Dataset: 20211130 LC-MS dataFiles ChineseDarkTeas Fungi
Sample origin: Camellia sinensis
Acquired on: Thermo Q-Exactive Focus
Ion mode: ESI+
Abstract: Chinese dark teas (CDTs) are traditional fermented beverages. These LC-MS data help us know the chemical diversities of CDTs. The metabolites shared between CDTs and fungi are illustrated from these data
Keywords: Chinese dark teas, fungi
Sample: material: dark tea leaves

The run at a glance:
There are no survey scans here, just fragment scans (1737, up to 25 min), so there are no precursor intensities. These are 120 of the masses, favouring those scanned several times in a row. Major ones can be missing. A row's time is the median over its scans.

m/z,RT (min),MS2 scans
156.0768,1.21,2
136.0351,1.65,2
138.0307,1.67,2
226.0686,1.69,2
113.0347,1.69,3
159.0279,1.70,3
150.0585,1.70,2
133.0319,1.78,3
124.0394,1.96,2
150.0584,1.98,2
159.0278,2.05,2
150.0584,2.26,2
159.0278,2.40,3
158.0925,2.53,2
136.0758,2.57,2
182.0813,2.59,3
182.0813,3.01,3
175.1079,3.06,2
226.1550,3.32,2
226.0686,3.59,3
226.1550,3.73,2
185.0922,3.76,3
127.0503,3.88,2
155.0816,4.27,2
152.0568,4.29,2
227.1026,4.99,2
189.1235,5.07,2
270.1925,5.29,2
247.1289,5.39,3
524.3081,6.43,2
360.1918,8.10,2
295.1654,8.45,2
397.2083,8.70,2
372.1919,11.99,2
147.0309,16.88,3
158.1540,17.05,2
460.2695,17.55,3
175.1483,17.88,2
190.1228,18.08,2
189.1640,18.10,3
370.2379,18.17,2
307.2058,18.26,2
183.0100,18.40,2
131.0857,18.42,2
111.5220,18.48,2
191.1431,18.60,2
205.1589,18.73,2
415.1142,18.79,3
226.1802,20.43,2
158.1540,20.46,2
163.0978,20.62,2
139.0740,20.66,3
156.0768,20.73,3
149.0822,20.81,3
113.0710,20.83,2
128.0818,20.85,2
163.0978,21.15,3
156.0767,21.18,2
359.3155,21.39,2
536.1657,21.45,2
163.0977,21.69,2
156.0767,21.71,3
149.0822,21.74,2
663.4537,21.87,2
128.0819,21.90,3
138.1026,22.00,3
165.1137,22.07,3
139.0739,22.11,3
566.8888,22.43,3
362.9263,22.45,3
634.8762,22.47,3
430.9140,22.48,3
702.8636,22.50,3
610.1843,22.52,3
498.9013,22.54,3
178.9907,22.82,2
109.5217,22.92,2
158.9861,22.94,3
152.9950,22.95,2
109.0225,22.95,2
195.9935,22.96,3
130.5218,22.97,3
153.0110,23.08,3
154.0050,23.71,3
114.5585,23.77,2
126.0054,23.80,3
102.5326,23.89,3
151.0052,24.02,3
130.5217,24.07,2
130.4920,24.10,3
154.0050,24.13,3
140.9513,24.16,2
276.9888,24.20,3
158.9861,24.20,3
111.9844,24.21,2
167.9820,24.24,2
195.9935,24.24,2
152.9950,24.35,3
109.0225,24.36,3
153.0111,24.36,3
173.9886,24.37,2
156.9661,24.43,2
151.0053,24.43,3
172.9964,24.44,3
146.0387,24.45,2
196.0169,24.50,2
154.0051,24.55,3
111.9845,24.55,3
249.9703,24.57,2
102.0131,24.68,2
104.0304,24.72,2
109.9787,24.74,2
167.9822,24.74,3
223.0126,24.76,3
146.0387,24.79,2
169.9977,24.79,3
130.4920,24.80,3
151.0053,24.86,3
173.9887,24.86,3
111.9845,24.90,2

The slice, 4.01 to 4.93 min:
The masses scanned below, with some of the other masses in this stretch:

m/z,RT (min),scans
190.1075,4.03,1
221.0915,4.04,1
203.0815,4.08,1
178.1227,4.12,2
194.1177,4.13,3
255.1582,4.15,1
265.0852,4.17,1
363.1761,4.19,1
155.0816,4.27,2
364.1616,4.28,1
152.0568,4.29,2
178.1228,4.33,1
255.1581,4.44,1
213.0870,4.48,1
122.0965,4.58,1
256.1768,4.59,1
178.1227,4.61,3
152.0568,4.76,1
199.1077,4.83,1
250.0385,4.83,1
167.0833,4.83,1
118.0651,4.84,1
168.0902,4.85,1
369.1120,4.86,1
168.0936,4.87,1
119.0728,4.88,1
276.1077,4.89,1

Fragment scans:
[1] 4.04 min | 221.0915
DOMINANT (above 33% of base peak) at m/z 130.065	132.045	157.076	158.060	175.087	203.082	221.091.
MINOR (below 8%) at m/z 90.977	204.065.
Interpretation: Likely formula C11H12N2O3 ([M+H]+, ion C11H13N2O3+). Likely class: Indoles and derivatives.
Assigned peaks: 130.065: C9H8N+ loss of C2H5NO3; 132.045: C8H6NO+ loss of C3H7NO2; 157.076: C10H9N2+ loss of CH2O2 + H2O; 158.060: C10H8NO+ loss of CH5NO2; 175.087: C10H11N2O+ loss of CH2O2; 203.082: C11H11N2O2+ loss of H2O; 221.091: C11H13N2O3+ precursor
Structure candidates for C11H12N2O3 [M+H]+, most likely first: Oxindolylalanine, NC(CC1C(=O)Nc2ccccc21)C(=O)O (0.37); O=C(O)C1CC2c3ccccc3NOC2N1 (0.04); 2-(3-amino-2-oxo-3,4-dihydro-1H-quinolin-4-yl)acetic acid, NC1C(=O)Nc2ccccc2C1CC(=O)O (0.04); O=C(O)C1CC2(O)c3ccccc3NC2N1 (0.03); other (0.52)

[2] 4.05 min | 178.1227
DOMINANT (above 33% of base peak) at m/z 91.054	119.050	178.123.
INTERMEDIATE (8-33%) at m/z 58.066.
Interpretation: Ion formula C11H16NO+; adduct and structure open.
Assigned peaks: 58.066: C3H8N+; 91.054: C7H7+ loss of C4H9NO; 119.050: C8H7O+ loss of C3H9N; 178.123: C11H16NO+ precursor
Structure candidates for C11H16NO [M]+, most likely first: (3-formylphenyl)methyl-trimethylazanium, C[N+](C)(C)Cc1cccc(C=O)c1 (0.34); (2-formylphenyl)methyl-trimethylazanium, C[N+](C)(C)Cc1ccccc1C=O (0.27); trimethyl(phenacyl)azanium, C[N+](C)(C)CC(=O)c1ccccc1 (0.16); (4-formylphenyl)methyl-trimethylazanium, C[N+](C)(C)Cc1ccc(C=O)cc1 (0.04); other (0.19)

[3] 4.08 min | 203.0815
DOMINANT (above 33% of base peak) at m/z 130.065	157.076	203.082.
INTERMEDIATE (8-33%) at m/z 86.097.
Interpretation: Appears at about the same time as scan 1, and together they fit one molecule, C11H12N2O3, as [M+H]+ there and [M+H-H2O]+ here. So this ion is probably C11H11N2O2+.
Assigned peaks: 130.065: C9H8N+ loss of C2H3NO2; 157.076: C10H9N2+ loss of CH2O2; 203.082: C11H11N2O2+ precursor
Structure candidates for C11H10N2O2 [M+H]+, most likely first: Imino-tryptophan, N=C(Cc1c[nH]c2ccccc12)C(=O)O (0.11); other (0.89)

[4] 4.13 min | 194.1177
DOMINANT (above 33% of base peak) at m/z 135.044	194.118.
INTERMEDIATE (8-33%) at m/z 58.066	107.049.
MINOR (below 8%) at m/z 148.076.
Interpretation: Likely formula C11H16NO2 ([M]+, ion C11H16NO2+).
Assigned peaks: 58.066: C3H8N+; 107.049: C7H7O+ loss of C4H9NO; 135.044: C8H7O2+ loss of C3H9N; 148.076: C9H10NO+ loss of C2H6O; 194.118: C11H16NO2+ precursor
Structure candidates for C11H16NO2 [M]+, most likely first: (4-carboxyphenyl)methyl-trimethylazanium, C[N+](C)(C)Cc1ccc(C(=O)O)cc1 (0.52); (3-carboxyphenyl)methyl-trimethylazanium, C[N+](C)(C)Cc1cccc(C(=O)O)c1 (0.06); other (0.42)

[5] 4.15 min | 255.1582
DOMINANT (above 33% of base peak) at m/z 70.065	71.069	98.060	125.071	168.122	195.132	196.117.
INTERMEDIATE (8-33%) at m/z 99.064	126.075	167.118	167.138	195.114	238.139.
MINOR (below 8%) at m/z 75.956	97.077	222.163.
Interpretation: Low-mass fragments fit 97.077 C5H9N2+, 70.065 C4H8N+. Possible markers: 70.065 (proline immonium). Formula: undetermined. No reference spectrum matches.

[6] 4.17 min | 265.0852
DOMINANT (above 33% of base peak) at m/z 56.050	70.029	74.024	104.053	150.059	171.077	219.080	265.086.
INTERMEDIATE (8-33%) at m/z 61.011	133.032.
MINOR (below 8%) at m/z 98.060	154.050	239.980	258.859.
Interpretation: Likely CSCCC(NC(=O)CC(N)C(=O)O)C(=O)O (C9H16N2O5S, [M+H]+).
Assigned peaks: 56.050: C3H6N+; 61.011: C2H5S+; 70.029: C3H4NO+; 74.024: C2H4NO2+; 98.060: C5H8NO+; 104.053: C4H10NS+; 133.032: C5H9O2S+; 150.059: C5H12NO2S+; 154.050: C7H8NO3+; 171.077: C7H11N2O3+ loss of C2H6O2S; 219.080: C8H15N2O3S+ loss of CH2O2; 265.086: C9H17N2O5S+ precursor
Structure candidates for C9H16N2O5S [M+H]+, most likely first: CSCCC(NC(=O)CC(N)C(=O)O)C(=O)O (0.77); other (0.23)

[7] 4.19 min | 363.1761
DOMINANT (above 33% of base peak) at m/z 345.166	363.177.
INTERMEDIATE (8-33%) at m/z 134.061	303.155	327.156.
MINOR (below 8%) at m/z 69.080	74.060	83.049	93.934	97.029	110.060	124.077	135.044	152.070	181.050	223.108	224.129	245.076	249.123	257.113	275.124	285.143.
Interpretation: Best ion formula, uncertain: C15H27N2O8+. The call may need more than this one scan.
Assigned peaks: 74.060: C3H8NO+; 83.049: C5H7O+; 97.029: C5H5O2+; 110.060: C6H8NO+; 124.077: C7H10NO+; 134.061: C8H8NO+; 135.044: C8H7O2+; 152.070: C8H10NO2+; 181.050: C9H9O4+; 224.129: C12H18NO3+; 249.123: C13H17N2O3+; 257.113: C11H17N2O5+; 275.124: C11H19N2O6+ loss of C4H8O2; 303.155: C13H23N2O6+ loss of C2H4O2; 327.156: C15H23N2O6+ loss of 2 H2O; 345.166: C15H25N2O7+ loss of H2O; 363.177: C15H27N2O8+ precursor

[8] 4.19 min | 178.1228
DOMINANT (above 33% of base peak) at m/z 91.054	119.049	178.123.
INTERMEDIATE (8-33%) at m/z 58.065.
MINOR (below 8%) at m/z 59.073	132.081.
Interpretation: Likely formula C11H15NO ([M+H]+, ion C11H16NO+).
Assigned peaks: 58.065: C3H8N+; 91.054: C7H7+ loss of C4H9NO; 119.049: C8H7O+ loss of C3H9N; 132.081: C9H10N+ loss of C2H6O; 178.123: C11H16NO+ precursor

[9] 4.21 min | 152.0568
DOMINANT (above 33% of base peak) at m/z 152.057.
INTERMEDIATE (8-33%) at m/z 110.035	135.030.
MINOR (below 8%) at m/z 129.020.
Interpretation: Ion formula C5H6N5O+; adduct and structure open.
Assigned peaks: 110.035: C4H4N3O+ loss of CH2N2; 135.030: C5H3N4O+ loss of NH3; 152.057: C5H6N5O+ precursor

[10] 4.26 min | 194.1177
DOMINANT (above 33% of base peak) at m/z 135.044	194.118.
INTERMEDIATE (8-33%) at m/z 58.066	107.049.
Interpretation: Likely formula C11H16NO2 ([M]+, ion C11H16NO2+).
Assigned peaks: 58.066: C3H8N+; 107.049: C7H7O+ loss of C4H9NO; 135.044: C8H7O2+ loss of C3H9N; 194.118: C11H16NO2+ precursor
Structure candidates for C11H16NO2 [M]+, most likely first: (4-carboxyphenyl)methyl-trimethylazanium, C[N+](C)(C)Cc1ccc(C(=O)O)cc1 (0.52); (3-carboxyphenyl)methyl-trimethylazanium, C[N+](C)(C)Cc1cccc(C(=O)O)c1 (0.06); other (0.42)

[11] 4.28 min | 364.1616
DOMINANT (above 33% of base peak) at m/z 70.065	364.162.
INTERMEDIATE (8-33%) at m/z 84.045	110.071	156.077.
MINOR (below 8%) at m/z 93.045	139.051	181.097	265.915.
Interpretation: Likely formula C16H21N5O5 ([M+H]+, ion C16H22N5O5+).
Assigned peaks: 70.065: C4H8N+; 84.045: C4H6NO+; 110.071: C5H8N3+; 156.077: C6H10N3O2+; 181.097: C9H13N2O2+; 364.162: C16H22N5O5+ precursor
Structure candidates, most likely first: O=C1CCC(C(=O)N2CCCC2C(=O)NC(Cc2cnc[nH]2)C(=O)O)N1 as [M+H]+ (in silico) (0.17); NC(CCC(=O)O)C(=O)N1CCCC1C(=O)NC(Cc1cnc[nH]1)C(=O)O as [M+H-H2O]+ (0.08); O=C1CCC(C(=O)NC(CC2C=NC=N2)C(=O)N2CCCC2C(=O)O)N1 as [M+H]+ (0.03); other (0.72)

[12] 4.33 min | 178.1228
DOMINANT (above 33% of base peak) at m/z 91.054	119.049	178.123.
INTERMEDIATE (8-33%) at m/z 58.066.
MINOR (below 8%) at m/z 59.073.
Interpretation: Ion formula C11H16NO+; adduct and structure open.
Assigned peaks: 58.066: C3H8N+; 91.054: C7H7+ loss of C4H9NO; 119.049: C8H7O+ loss of C3H9N; 178.123: C11H16NO+ precursor
Structure candidates for C11H16NO [M]+, most likely first: (3-formylphenyl)methyl-trimethylazanium, C[N+](C)(C)Cc1cccc(C=O)c1 (0.34); (2-formylphenyl)methyl-trimethylazanium, C[N+](C)(C)Cc1ccccc1C=O (0.27); trimethyl(phenacyl)azanium, C[N+](C)(C)CC(=O)c1ccccc1 (0.16); (4-formylphenyl)methyl-trimethylazanium, C[N+](C)(C)Cc1ccc(C=O)cc1 (0.04); other (0.19)

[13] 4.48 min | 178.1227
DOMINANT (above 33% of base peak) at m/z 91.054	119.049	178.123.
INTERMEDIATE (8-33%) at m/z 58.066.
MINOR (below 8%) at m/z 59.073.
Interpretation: Ion formula C11H16NO+; adduct and structure open.
Assigned peaks: 58.066: C3H8N+; 91.054: C7H7+ loss of C4H9NO; 119.049: C8H7O+ loss of C3H9N; 178.123: C11H16NO+ precursor
Structure candidates for C11H16NO [M]+, most likely first: (3-formylphenyl)methyl-trimethylazanium, C[N+](C)(C)Cc1cccc(C=O)c1 (0.34); (2-formylphenyl)methyl-trimethylazanium, C[N+](C)(C)Cc1ccccc1C=O (0.27); trimethyl(phenacyl)azanium, C[N+](C)(C)CC(=O)c1ccccc1 (0.16); (4-formylphenyl)methyl-trimethylazanium, C[N+](C)(C)Cc1ccc(C=O)cc1 (0.04); other (0.19)

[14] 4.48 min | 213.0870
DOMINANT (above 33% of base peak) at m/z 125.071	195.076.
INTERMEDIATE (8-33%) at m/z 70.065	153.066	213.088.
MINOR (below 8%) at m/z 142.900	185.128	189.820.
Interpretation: [M+H]+ of C9H12N2O4; a weak lead is O=C(O)CC1NC(=O)C2CCCN2C1=O or something close to it.
Assigned peaks: 70.065: C4H8N+; 125.071: C6H9N2O+ loss of C3H4O3; 153.066: C7H9N2O2+ loss of C2H4O2; 195.076: C9H11N2O3+ loss of H2O; 213.088: C9H13N2O4+ precursor

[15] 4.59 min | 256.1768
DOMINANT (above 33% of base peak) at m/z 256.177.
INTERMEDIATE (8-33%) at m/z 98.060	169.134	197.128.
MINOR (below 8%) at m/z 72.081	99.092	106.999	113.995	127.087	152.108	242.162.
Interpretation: Likely formula C11H21N5O2 ([M+H]+, ion C11H22N5O2+).
Assigned peaks: 72.081: C4H10N+; 98.060: C5H8NO+; 99.092: C5H11N2+; 127.087: C6H11N2O+; 152.108: C9H14NO+; 169.134: C9H17N2O+ loss of C2H5N3O; 197.128: C10H17N2O2+ loss of CH5N3; 242.162: C10H20N5O2+ loss of CH2; 256.177: C11H22N5O2+ precursor
Structure candidates for C11H21N5O2 [M+H]+, most likely first: CC(C)C1NC(=O)C(CCCNC(=N)N)NC1=O (in silico) (0.17); other (0.83)

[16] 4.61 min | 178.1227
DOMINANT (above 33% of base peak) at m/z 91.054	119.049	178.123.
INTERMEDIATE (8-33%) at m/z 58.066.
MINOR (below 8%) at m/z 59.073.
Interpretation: Ion formula C11H16NO+; adduct and structure open. Likely class: Benzene and substituted derivatives.
Assigned peaks: 58.066: C3H8N+; 91.054: C7H7+ loss of C4H9NO; 119.049: C8H7O+ loss of C3H9N; 178.123: C11H16NO+ precursor
Structure candidates for C11H16NO [M]+, most likely first: (3-formylphenyl)methyl-trimethylazanium, C[N+](C)(C)Cc1cccc(C=O)c1 (0.34); (2-formylphenyl)methyl-trimethylazanium, C[N+](C)(C)Cc1ccccc1C=O (0.27); trimethyl(phenacyl)azanium, C[N+](C)(C)CC(=O)c1ccccc1 (0.16); (4-formylphenyl)methyl-trimethylazanium, C[N+](C)(C)Cc1ccc(C=O)cc1 (0.04); other (0.19)

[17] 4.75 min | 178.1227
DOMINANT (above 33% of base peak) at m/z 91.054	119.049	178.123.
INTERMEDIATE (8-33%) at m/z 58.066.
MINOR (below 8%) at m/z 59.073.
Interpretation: Ion formula C11H16NO+; adduct and structure open.
Assigned peaks: 58.066: C3H8N+; 91.054: C7H7+ loss of C4H9NO; 119.049: C8H7O+ loss of C3H9N; 178.123: C11H16NO+ precursor
Structure candidates for C11H16NO [M]+, most likely first: (3-formylphenyl)methyl-trimethylazanium, C[N+](C)(C)Cc1cccc(C=O)c1 (0.34); (2-formylphenyl)methyl-trimethylazanium, C[N+](C)(C)Cc1ccccc1C=O (0.27); trimethyl(phenacyl)azanium, C[N+](C)(C)CC(=O)c1ccccc1 (0.16); (4-formylphenyl)methyl-trimethylazanium, C[N+](C)(C)Cc1ccc(C=O)cc1 (0.04); other (0.19)

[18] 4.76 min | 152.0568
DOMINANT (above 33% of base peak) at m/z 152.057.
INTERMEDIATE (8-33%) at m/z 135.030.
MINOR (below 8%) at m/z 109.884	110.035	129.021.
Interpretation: Ion formula C5H6N5O+; adduct and structure open.
Assigned peaks: 110.035: C4H4N3O+ loss of CH2N2; 135.030: C5H3N4O+ loss of NH3; 152.057: C5H6N5O+ precursor

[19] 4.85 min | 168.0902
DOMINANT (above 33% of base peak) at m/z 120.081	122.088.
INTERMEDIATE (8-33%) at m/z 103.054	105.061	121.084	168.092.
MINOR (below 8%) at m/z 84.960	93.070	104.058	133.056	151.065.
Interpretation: Low-mass fragments fit 120.081 C8H10N+, 103.054 C8H7+. Possible markers: 120.081 (phenylalanine immonium). Formula: undetermined. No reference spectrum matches.

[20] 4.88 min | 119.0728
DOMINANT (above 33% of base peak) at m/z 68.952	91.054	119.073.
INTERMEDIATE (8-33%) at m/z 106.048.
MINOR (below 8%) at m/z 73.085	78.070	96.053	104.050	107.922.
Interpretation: Low-mass fragments fit 104.050 C7H6N+, 91.054 C7H7+. Possible markers: 91.054 (benzyl or tropylium). Formula: undetermined. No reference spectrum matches.

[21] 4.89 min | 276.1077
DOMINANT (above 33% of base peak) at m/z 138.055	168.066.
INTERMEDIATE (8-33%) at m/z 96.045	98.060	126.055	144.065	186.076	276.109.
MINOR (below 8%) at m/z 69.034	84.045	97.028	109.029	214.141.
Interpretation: [M+H-H2O]+ of C11H19NO8; probably N-Acetylmuramic Acid, CC(=O)NC1C(O)OC(CO)C(O)C1OC(C)C(=O)O or a near isomer.
Assigned peaks: 84.045: C4H6NO+; 96.045: C5H6NO+; 98.060: C5H8NO+; 109.029: C6H5O2+; 126.055: C6H8NO2+; 138.055: C7H8NO2+; 144.065: C6H10NO3+; 168.066: C8H10NO3+; 186.076: C8H12NO4+ loss of C3H6O3; 276.109: C11H18NO7+ precursor
Structure candidates, most likely first: N-Acetylmuramic Acid, CC(=O)NC1C(O)OC(CO)C(O)C1OC(C)C(=O)O as [M+H-H2O]+ (0.44); CC(O)=NC1C2OCC(O2)C(O)C1OC(C)C(=O)O as [M+H]+ (0.13); other (0.43)

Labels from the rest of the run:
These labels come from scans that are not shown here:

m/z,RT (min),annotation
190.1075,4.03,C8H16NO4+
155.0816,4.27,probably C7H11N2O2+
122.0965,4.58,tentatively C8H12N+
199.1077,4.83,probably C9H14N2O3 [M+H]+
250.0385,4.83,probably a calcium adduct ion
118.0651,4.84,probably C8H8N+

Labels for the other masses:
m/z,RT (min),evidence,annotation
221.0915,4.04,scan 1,probably C11H12N2O3 [M+H]+
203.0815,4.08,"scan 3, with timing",probably [M+H-H2O]+ of the molecule that gives 221.0915 (C11H12N2O3)
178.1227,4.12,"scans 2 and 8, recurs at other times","probably C11H15NO [M+H]+ (perhaps background, or a peak's tail)"
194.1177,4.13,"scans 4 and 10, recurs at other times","probably C11H16NO2 [M]+ (perhaps background, or a peak's tail)"
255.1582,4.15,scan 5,unknown
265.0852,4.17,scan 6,"likely CSCCC(NC(=O)CC(N)C(=O)O)C(=O)O, C9H16N2O5S [M+H]+"
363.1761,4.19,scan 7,tentatively C15H27N2O8+
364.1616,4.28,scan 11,probably C16H21N5O5 [M+H]+
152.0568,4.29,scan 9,C5H6N5O+
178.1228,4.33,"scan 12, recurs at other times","C11H16NO+ (perhaps background, or a peak's tail)"
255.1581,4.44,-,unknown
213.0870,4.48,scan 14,"tentatively O=C(O)CC1NC(=O)C2CCCN2C1=O or an isomer, C9H12N2O4 [M+H]+"
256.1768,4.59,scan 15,probably C11H21N5O2 [M+H]+
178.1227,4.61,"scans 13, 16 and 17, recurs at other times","C11H16NO+ (perhaps background, or a peak's tail)"
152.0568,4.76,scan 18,C5H6N5O+
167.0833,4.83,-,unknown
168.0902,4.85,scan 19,unknown
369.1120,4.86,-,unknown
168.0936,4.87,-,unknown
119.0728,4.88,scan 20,unknown
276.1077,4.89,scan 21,"likely N-Acetylmuramic Acid or an isomer, C11H19NO8 [M+H-H2O]+"

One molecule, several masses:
- At 4.04 min, 2 masses probably come from one molecule, C11H12N2O3: 221.0915 [M+H]+ and 203.0815 [M+H-H2O]+.